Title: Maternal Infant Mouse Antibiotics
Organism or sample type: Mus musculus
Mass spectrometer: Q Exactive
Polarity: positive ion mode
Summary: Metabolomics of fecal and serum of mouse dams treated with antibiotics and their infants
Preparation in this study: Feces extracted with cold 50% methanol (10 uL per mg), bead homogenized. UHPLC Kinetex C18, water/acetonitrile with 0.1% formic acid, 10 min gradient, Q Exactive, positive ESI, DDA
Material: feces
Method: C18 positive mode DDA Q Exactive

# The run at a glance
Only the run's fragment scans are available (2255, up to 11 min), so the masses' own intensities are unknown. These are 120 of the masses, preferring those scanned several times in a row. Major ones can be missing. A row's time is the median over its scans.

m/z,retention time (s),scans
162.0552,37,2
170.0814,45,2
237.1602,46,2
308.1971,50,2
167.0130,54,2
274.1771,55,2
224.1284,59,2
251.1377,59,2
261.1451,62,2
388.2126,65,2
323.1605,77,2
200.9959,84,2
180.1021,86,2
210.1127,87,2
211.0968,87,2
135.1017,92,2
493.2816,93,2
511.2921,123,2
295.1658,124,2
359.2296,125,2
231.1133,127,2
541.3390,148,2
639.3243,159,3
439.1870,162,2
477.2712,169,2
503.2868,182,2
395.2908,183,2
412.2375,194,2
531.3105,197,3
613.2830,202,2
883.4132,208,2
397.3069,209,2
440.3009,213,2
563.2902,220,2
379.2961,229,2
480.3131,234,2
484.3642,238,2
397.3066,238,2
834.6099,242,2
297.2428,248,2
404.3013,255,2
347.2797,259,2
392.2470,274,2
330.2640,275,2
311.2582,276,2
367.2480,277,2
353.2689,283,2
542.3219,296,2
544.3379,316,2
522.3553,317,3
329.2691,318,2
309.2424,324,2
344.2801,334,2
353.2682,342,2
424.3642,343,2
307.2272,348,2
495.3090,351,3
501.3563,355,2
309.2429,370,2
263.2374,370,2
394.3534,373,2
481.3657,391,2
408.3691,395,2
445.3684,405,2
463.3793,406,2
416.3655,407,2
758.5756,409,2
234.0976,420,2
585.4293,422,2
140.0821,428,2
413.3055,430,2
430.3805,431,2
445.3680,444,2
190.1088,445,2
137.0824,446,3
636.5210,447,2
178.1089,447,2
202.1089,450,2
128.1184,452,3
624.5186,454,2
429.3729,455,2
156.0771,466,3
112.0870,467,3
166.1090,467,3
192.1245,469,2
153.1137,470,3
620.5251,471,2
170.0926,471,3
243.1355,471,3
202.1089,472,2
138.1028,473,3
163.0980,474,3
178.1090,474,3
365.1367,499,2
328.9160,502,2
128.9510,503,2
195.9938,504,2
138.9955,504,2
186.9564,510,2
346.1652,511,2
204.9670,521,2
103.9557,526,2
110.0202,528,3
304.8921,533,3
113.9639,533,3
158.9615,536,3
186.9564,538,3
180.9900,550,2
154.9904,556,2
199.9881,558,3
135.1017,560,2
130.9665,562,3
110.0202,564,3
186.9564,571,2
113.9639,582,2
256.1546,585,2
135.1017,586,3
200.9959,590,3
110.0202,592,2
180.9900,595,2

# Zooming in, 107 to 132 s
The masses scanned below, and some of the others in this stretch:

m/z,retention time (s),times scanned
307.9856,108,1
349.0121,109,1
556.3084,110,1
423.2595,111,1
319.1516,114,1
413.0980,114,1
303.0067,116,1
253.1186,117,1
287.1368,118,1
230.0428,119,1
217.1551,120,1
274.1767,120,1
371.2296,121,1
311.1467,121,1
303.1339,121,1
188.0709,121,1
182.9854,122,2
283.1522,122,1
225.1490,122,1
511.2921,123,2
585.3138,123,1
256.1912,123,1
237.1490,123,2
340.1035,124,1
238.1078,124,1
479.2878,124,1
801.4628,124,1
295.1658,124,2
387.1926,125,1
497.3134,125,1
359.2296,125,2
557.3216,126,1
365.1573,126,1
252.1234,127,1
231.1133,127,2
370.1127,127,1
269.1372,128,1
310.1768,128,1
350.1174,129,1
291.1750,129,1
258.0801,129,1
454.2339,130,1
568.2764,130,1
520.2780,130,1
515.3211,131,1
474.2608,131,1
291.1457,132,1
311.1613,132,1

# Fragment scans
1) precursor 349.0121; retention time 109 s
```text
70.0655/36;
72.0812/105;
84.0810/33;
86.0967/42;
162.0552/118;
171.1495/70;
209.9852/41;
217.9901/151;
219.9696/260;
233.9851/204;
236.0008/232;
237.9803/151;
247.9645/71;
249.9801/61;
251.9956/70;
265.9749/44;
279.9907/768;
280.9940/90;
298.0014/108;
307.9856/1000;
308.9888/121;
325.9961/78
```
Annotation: Neutral losses: C5H7NO3 to 219.9696. Fragments with one fitting formula: 72.0812 C4H10N+.

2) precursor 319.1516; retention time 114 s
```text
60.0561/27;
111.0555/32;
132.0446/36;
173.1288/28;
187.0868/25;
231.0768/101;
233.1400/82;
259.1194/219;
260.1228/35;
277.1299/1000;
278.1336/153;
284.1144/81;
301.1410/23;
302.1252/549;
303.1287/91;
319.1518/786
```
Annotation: Best ion formula, uncertain: C14H19N6O3+.
Assigned peaks: 231.0768 C12H11N2O3+ (loss of C2H8N4) | 233.1400 C12H17N4O+ (loss of C2H2N2O2) | 259.1194 C13H15N4O2+ (loss of CH4N2O) | 277.1299 C13H17N4O3+ (loss of CH2N2) | 284.1144 C14H14N5O2+ (loss of H2O + NH3) | 302.1252 C14H16N5O3+ (loss of NH3) | 319.1518 C14H19N6O3+ (precursor)

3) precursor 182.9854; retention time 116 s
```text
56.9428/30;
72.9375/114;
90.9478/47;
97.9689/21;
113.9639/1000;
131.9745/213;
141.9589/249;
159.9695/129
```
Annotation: Likely inorganic or metal-containing ion.

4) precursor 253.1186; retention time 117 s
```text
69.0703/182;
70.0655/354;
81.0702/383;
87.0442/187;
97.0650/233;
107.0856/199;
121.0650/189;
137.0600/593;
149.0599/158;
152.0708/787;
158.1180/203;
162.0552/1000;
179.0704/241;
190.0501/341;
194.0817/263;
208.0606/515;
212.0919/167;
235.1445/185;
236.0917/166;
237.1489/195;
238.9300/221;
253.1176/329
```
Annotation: Composition C12H17N2O4+; not identified further.
Assigned peaks: 69.0703 C5H9+ (loss of C7H8N2O4) | 70.0655 C4H8N+ (loss of C8H9NO4) | 81.0702 C6H9+ (loss of C6H8N2O4) | 87.0442 C4H7O2+ (loss of C8H10N2O2) | 97.0650 C6H9O+ (loss of C6H8N2O3) | 107.0856 C8H11+ (loss of C4H6N2O4) | 121.0650 C8H9O+ (loss of C4H8N2O3) | 137.0600 C8H9O2+ (loss of C4H8N2O2) | 149.0599 C9H9O2+ (loss of C3H8N2O2) | 152.0708 C8H10NO2+ (loss of C4H7NO2) | 162.0552 C9H8NO2+ (loss of C3H9NO2) | 179.0704 C10H11O3+ (loss of C2H6N2O) | 190.0501 C10H8NO3+ | 194.0817 C10H12NO3+ (loss of C2H5NO) | 208.0606 C10H10NO4+ (loss of C2H7N) | 212.0919 C10H14NO4+ (loss of C2H3N) | 236.0917 C12H14NO4+ (loss of NH3) | 253.1176 C12H17N2O4+ (precursor)

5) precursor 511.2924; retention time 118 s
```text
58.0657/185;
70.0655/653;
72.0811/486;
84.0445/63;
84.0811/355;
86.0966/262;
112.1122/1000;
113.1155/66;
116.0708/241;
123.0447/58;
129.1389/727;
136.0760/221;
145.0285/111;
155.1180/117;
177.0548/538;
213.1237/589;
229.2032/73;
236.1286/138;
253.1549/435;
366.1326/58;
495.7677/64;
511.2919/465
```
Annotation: Best ion formula, uncertain: C28H39N4O5+. Another ion of the same compound would help confirm this.
Assigned peaks: 58.0657 C3H8N+ | 70.0655 C4H8N+ | 72.0811 C4H10N+ | 84.0445 C4H6NO+ | 84.0811 C5H10N+ | 86.0966 C5H12N+ | 112.1122 C7H14N+ | 116.0708 C5H10NO2+ | 123.0447 C7H7O2+ | 129.1389 C7H17N2+ | 136.0760 C8H10NO+ | 145.0285 C9H5O2+ | 155.1180 C8H15N2O+ | 177.0548 C10H9O3+ | 213.1237 C10H17N2O3+ | 229.2032 C11H25N4O+ | 236.1286 C13H18NO3+ | 253.1549 C13H21N2O3+ | 511.2919 C28H39N4O5+ (precursor)

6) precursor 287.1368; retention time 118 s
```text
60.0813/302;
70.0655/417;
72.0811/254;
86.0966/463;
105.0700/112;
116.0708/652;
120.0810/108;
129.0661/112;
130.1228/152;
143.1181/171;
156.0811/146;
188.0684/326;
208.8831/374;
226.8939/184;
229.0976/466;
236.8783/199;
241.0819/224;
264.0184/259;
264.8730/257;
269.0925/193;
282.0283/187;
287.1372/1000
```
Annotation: Best ion formula, uncertain: C14H20N2NaO3+.
Assigned peaks: 60.0813 C3H10N+ | 70.0655 C4H8N+ | 72.0811 C4H10N+ | 86.0966 C5H12N+ | 105.0700 C8H9+ (loss of C6H11N2NaO3) | 116.0708 C5H10NO2+ (loss of C9H10NNaO) | 120.0810 C8H10N+ (loss of C6H10NNaO3) | 129.0661 C5H9N2O2+ (loss of C9H11NaO) | 130.1228 C7H16NO+ (loss of C7H4NNaO2) | 143.1181 C7H15N2O+ (loss of C7H5NaO2) | 156.0811 C11H10N+ | 188.0684 C9H11NNaO2+ (loss of C5H9NO) | 287.1372 C14H20N2NaO3+ (precursor)
Ranked candidates for C14H20N2O3 [M+Na]+: Vorinostat, O=C(CCCCCCC(=O)Nc1ccccc1)NO: 10% | something else: 90%

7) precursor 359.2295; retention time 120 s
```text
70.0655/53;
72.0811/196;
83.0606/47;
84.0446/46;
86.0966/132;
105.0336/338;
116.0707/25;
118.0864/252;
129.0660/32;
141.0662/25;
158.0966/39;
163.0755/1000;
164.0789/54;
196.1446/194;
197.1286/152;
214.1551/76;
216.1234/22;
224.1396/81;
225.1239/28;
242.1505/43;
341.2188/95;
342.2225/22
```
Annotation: Tentatively Gln-Leu-Val, CC(C)CC(NC(=O)C(N)CCC(N)=O)C(=O)NC(C(=O)O)C(C)C or a related isomer (C16H30N4O5, [M+H]+).
Assigned peaks: 70.0655 C4H8N+ | 72.0811 C4H10N+ | 83.0606 C4H7N2+ | 84.0446 C4H6NO+ | 86.0966 C5H12N+ | 105.0336 C7H5O+ | 118.0864 C5H12NO2+ | 163.0755 C10H11O2+ | 196.1446 C10H18N3O+ (loss of C6H13NO4) | 197.1286 C10H17N2O2+ (loss of C6H14N2O3) | 214.1551 C10H20N3O2+ (loss of C6H11NO3) | 224.1396 C11H18N3O2+ (loss of C5H13NO3) | 242.1505 C11H20N3O3+ (loss of C5H11NO2) | 341.2188 C16H29N4O4+ (loss of H2O)

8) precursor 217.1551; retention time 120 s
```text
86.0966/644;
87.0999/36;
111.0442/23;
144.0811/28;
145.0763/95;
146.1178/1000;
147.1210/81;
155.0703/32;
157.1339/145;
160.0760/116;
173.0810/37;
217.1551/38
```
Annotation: Likely formula C10H20N2O3 ([M+H]+, ion C10H21N2O3+).
Assigned peaks: 86.0966 C5H12N+ (loss of C5H9NO3) | 146.1178 C7H16NO2+ (loss of C3H5NO) | 157.1339 C8H17N2O+ (loss of C2H4O2) | 217.1551 C10H21N2O3+ (precursor)

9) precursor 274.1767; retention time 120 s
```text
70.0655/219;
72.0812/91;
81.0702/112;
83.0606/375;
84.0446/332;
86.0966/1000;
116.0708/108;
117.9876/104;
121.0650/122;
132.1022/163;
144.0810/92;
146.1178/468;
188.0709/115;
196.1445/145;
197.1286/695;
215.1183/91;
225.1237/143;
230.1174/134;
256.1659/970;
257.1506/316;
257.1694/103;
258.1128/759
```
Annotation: Likely formula C12H23N3O4 ([M+H]+, ion C12H24N3O4+).
Assigned peaks: 70.0655 C4H8N+ | 72.0812 C4H10N+ | 81.0702 C6H9+ (loss of C6H15N3O4) | 83.0606 C4H7N2+ (loss of C8H17NO4) | 84.0446 C4H6NO+ (loss of C8H18N2O3) | 86.0966 C5H12N+ (loss of C7H12N2O4) | 116.0708 C5H10NO2+ (loss of C7H14N2O2) | 121.0650 C8H9O+ | 132.1022 C6H14NO2+ (loss of C6H10N2O2) | 144.0810 C10H10N+ | 146.1178 C7H16NO2+ (loss of C5H8N2O2) | 196.1445 C10H18N3O+ (loss of C2H6O3) | 197.1286 C10H17N2O2+ (loss of C2H7NO2) | 225.1237 C11H17N2O3+ | 256.1659 C12H22N3O3+ (loss of H2O) | 257.1506 C12H21N2O4+ (loss of NH3)
Ranked candidates for C12H23N3O4 [M+H]+: COC(=O)C(CC(C)C)NC(=O)C(N)CCC(N)=O (in silico): 18% | something else: 82%

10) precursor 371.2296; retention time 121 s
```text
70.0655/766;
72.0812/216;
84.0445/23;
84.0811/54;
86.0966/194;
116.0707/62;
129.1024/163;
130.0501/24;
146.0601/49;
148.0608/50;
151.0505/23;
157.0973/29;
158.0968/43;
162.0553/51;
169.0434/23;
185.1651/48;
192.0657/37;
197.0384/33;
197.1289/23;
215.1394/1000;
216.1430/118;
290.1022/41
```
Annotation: Likely formula C17H30N4O5 ([M+H]+, ion C17H31N4O5+). Likely class: Polypeptides.
Assigned peaks: 70.0655 C4H8N+ | 72.0812 C4H10N+ | 84.0811 C5H10N+ | 86.0966 C5H12N+ | 116.0707 C5H10NO2+ | 129.1024 C6H13N2O+ | 146.0601 C9H8NO+ | 148.0608 C5H10NO4+ | 158.0968 C11H12N+ | 162.0553 C9H8NO2+ | 185.1651 C10H21N2O+ (loss of C7H10N2O4) | 215.1394 C10H19N2O3+ (loss of C7H12N2O2)
Ranked candidates for C17H30N4O5 [M+H]+: CC(C)C(NC(=O)C1CCCN1C(=O)C(NC(=O)CN)C(C)C)C(=O)O (in silico): 13% | CCC(C)C(NC(N)=O)C(=O)N1CCCC1C(=O)NC(C(=O)O)C(C)C (in silico): 3% | something else: 84%

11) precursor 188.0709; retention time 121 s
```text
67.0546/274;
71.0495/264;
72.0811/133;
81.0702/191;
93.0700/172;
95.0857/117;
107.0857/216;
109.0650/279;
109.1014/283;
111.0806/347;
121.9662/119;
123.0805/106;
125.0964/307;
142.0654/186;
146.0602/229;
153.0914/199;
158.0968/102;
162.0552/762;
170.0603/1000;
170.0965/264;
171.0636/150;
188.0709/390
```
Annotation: Composition C11H10NO2+; not identified further. Possibly formed in the source.

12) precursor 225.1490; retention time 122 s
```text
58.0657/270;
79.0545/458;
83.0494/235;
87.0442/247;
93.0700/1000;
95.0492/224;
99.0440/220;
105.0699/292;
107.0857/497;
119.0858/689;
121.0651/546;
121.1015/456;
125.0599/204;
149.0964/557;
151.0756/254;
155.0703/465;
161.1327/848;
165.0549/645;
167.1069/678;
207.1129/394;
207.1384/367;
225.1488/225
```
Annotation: Composition C13H21O3+; not identified further.
Assigned peaks: 79.0545 C6H7+ (loss of C7H14O3) | 83.0494 C5H7O+ (loss of C8H14O2) | 87.0442 C4H7O2+ (loss of C9H14O) | 93.0700 C7H9+ (loss of C6H12O3) | 95.0492 C6H7O+ (loss of C7H14O2) | 99.0440 C5H7O2+ (loss of C8H14O) | 105.0699 C8H9+ (loss of C5H12O3) | 107.0857 C8H11+ (loss of C5H10O3) | 119.0858 C9H11+ (loss of C4H10O3) | 121.0651 C8H9O+ (loss of C5H12O2) | 125.0599 C7H9O2+ (loss of C6H12O) | 149.0964 C10H13O+ (loss of C3H8O2) | 151.0756 C9H11O2+ (loss of C4H10O) | 155.0703 C8H11O3+ (loss of C5H10) | 161.1327 C12H17+ (loss of CH2O2 + H2O) | 167.1069 C10H15O2+ (loss of C3H6O) | 207.1384 C13H19O2+ (loss of H2O) | 225.1488 C13H21O3+ (precursor)

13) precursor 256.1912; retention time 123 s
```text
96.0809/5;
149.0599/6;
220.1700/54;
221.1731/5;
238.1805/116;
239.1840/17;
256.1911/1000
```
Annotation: Likely formula C14H25NO3 ([M+H]+, ion C14H26NO3+).
Assigned peaks: 96.0809 C6H10N+ (loss of C8H16O3) | 220.1700 C14H22NO+ (loss of 2 H2O) | 238.1805 C14H24NO2+ (loss of H2O) | 256.1911 C14H26NO3+ (precursor)

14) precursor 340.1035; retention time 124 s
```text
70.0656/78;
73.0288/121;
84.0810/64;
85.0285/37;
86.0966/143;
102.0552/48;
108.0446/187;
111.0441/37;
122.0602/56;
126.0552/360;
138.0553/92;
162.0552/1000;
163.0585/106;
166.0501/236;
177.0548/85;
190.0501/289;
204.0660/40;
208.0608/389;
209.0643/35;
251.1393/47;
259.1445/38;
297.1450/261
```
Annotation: Composition C15H18NO8+; not identified further.
Assigned peaks: 70.0656 C4H8N+ | 73.0288 C3H5O2+ | 84.0810 C5H10N+ | 86.0966 C5H12N+ | 102.0552 C4H8NO2+ | 108.0446 C6H6NO+ | 122.0602 C7H8NO+ | 126.0552 C6H8NO2+ | 138.0553 C7H8NO2+ | 162.0552 C9H8NO2+ (loss of C6H10O6) | 166.0501 C8H8NO3+ (loss of C7H10O5) | 177.0548 C10H9O3+ (loss of C5H9NO5) | 190.0501 C10H8NO3+ (loss of C5H10O5) | 204.0660 C11H10NO3+ (loss of C4H8O5) | 208.0608 C10H10NO4+ (loss of C5H8O4)

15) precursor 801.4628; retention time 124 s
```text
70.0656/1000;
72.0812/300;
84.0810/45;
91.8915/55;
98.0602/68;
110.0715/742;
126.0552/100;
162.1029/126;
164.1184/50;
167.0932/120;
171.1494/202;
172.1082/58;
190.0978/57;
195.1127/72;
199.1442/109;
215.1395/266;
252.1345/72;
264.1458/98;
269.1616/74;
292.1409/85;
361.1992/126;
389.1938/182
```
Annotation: Fragments with one fitting formula: 172.1082 C7H14N3O2+, 171.1494 C9H19N2O+, 167.0932 C7H11N4O+, 164.1184 C9H14N3+, 162.1029 C9H12N3+, 126.0552 C6H8NO2+, 110.0715 C5H8N3+, 98.0602 C5H8NO+, 72.0812 C4H10N+, 70.0656 C4H8N+. Commonly read as 110.0715 (histidine immonium), 70.0656 (proline immonium), though other structures fit.

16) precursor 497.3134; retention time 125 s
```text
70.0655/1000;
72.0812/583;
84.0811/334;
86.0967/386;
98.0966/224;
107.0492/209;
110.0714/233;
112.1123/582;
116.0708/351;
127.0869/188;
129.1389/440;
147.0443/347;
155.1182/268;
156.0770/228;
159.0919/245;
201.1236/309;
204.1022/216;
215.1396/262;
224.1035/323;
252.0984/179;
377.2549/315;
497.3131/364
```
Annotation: Likely formula C28H40N4O4 ([M+H]+, ion C28H41N4O4+). A better scan would help confirm this.
Assigned peaks: 70.0655 C4H8N+ | 72.0812 C4H10N+ | 84.0811 C5H10N+ | 86.0967 C5H12N+ | 98.0966 C6H12N+ | 107.0492 C7H7O+ | 110.0714 C5H8N3+ | 112.1123 C7H14N+ | 116.0708 C5H10NO2+ | 127.0869 C6H11N2O+ | 129.1389 C7H17N2+ | 147.0443 C9H7O2+ | 155.1182 C8H15N2O+ | 156.0770 C6H10N3O2+ | 159.0919 C10H11N2+ | 201.1236 C9H17N2O3+ | 204.1022 C12H14NO2+ | 215.1396 C10H19N2O3+ | 224.1035 C10H14N3O3+ | 252.0984 C11H14N3O4+ | 377.2549 C20H33N4O3+ (loss of C8H8O) | 497.3131 C28H41N4O4+ (precursor)
Ranked candidates for C28H40N4O4 [M+H]+: O=C1CC(c2ccc(O)cc2)NCCCNCCCCN(C(=O)CCc2ccc(O)cc2)CCCN1 (in silico): 16% | something else: 84%

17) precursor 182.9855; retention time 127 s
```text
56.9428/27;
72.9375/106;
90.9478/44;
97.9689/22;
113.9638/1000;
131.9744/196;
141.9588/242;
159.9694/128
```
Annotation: Likely inorganic or metal-containing ion.

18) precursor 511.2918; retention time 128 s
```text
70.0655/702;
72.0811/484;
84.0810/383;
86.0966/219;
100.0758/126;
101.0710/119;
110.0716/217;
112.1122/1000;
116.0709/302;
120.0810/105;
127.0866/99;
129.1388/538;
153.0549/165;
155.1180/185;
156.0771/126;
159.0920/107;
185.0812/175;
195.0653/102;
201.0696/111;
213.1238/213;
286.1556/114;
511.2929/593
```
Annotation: Best ion formula, uncertain: C28H39N4O5+. Another ion of the same compound would help confirm this.
Assigned peaks: 70.0655 C4H8N+ | 72.0811 C4H10N+ | 84.0810 C5H10N+ | 86.0966 C5H12N+ | 100.0758 C5H10NO+ | 101.0710 C4H9N2O+ | 110.0716 C5H8N3+ | 112.1122 C7H14N+ | 116.0709 C5H10NO2+ | 120.0810 C8H10N+ | 127.0866 C6H11N2O+ | 129.1388 C7H17N2+ | 153.0549 C8H9O3+ | 155.1180 C8H15N2O+ | 156.0771 C6H10N3O2+ | 159.0920 C10H11N2+ | 185.0812 C9H13O4+ | 195.0653 C10H11O4+ | 201.0696 C16H9+ | 213.1238 C10H17N2O3+ | 286.1556 C16H20N3O2+ | 511.2929 C28H39N4O5+ (precursor)

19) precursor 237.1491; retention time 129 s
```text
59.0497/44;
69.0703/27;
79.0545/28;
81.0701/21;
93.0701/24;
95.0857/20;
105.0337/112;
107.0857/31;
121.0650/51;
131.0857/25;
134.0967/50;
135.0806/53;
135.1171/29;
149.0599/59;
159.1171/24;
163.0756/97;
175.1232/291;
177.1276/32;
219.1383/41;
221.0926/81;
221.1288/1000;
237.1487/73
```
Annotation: Likely formula C14H20O3 ([M+H]+, ion C14H21O3+). Some main peaks are unassigned, so the spectrum may be mixed.

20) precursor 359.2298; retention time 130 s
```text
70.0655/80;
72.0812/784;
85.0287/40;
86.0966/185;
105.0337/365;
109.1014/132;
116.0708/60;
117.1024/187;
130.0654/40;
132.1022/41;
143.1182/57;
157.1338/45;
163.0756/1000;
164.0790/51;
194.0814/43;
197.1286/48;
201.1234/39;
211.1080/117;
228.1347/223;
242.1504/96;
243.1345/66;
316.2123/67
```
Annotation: Likely formula C16H30N4O5 ([M+H]+, ion C16H31N4O5+). A better scan would help confirm this.
Assigned peaks: 70.0655 C4H8N+ | 72.0812 C4H10N+ | 86.0966 C5H12N+ | 105.0337 C7H5O+ | 109.1014 C8H13+ | 116.0708 C5H10NO2+ | 117.1024 C5H13N2O+ | 130.0654 C9H8N+ | 132.1022 C6H14NO2+ | 143.1182 C7H15N2O+ | 157.1338 C8H17N2O+ | 163.0756 C10H11O2+ | 194.0814 C10H12NO3+ | 197.1286 C10H17N2O2+ (loss of C6H14N2O3) | 211.1080 C10H15N2O3+ (loss of C6H16N2O2) | 228.1347 C10H18N3O3+ (loss of C6H13NO2) | 242.1504 C11H20N3O3+ (loss of C5H11NO2) | 243.1345 C11H19N2O4+ (loss of C5H12N2O)

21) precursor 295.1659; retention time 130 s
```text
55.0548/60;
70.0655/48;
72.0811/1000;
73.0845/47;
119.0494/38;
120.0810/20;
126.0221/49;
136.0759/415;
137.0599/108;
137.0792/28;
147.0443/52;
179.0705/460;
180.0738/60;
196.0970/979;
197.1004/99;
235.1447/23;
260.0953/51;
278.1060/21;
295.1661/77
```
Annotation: Tentatively COC(=O)C(Cc1ccc(O)cc1)NC(=O)C(N)C(C)C or a related isomer (C15H22N2O4, [M+H]+).
Assigned peaks: 55.0548 C4H7+ | 70.0655 C4H8N+ | 72.0811 C4H10N+ | 136.0759 C8H10NO+ (loss of C7H13NO3) | 137.0599 C8H9O2+ (loss of C7H14N2O2) | 147.0443 C9H7O2+ (loss of C6H16N2O2) | 179.0705 C10H11O3+ (loss of C5H12N2O) | 196.0970 C10H14NO3+ (loss of C5H9NO) | 295.1661 C15H23N2O4+ (precursor)

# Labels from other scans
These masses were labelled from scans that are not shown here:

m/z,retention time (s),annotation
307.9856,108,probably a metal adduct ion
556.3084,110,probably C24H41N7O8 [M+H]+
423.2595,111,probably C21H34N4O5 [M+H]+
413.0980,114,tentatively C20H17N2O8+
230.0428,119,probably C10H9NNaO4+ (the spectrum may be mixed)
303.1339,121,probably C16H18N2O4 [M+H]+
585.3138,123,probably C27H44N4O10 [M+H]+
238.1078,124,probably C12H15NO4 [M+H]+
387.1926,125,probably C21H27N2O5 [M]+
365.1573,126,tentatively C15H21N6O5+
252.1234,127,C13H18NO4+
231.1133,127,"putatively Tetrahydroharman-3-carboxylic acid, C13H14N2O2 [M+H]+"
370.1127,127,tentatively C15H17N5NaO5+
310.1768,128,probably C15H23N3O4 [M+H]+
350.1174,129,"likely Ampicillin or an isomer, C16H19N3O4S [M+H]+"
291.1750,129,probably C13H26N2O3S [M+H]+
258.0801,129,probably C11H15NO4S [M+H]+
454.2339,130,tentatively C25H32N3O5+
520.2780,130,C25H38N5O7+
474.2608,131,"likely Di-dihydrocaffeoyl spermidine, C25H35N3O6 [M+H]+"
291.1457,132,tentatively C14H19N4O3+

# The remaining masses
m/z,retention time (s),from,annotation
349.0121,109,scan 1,unknown
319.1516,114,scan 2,tentatively C14H19N6O3+
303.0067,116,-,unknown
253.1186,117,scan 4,C12H17N2O4+
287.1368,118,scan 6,tentatively C14H20N2NaO3+
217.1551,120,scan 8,probably C10H20N2O3 [M+H]+
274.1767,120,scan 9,probably C12H23N3O4 [M+H]+
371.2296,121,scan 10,probably C17H30N4O5 [M+H]+
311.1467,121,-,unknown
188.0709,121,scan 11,probably C11H10NO2+
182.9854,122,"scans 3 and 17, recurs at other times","probably an inorganic or metal-containing ion (perhaps background, or a peak's tail)"
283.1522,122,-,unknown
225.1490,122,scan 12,C13H21O3+
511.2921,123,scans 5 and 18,tentatively C28H39N4O5+
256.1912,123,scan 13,probably C14H25NO3 [M+H]+
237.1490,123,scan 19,probably C14H20O3 [M+H]+ (the spectrum may be mixed)
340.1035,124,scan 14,C15H18NO8+
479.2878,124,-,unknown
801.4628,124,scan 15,unknown
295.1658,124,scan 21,"tentatively COC(=O)C(Cc1ccc(O)cc1)NC(=O)C(N)C(C)C or an isomer, C15H22N2O4 [M+H]+"
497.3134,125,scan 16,probably C28H40N4O4 [M+H]+
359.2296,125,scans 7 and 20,"tentatively Gln-Leu-Val or an isomer, C16H30N4O5 [M+H]+"
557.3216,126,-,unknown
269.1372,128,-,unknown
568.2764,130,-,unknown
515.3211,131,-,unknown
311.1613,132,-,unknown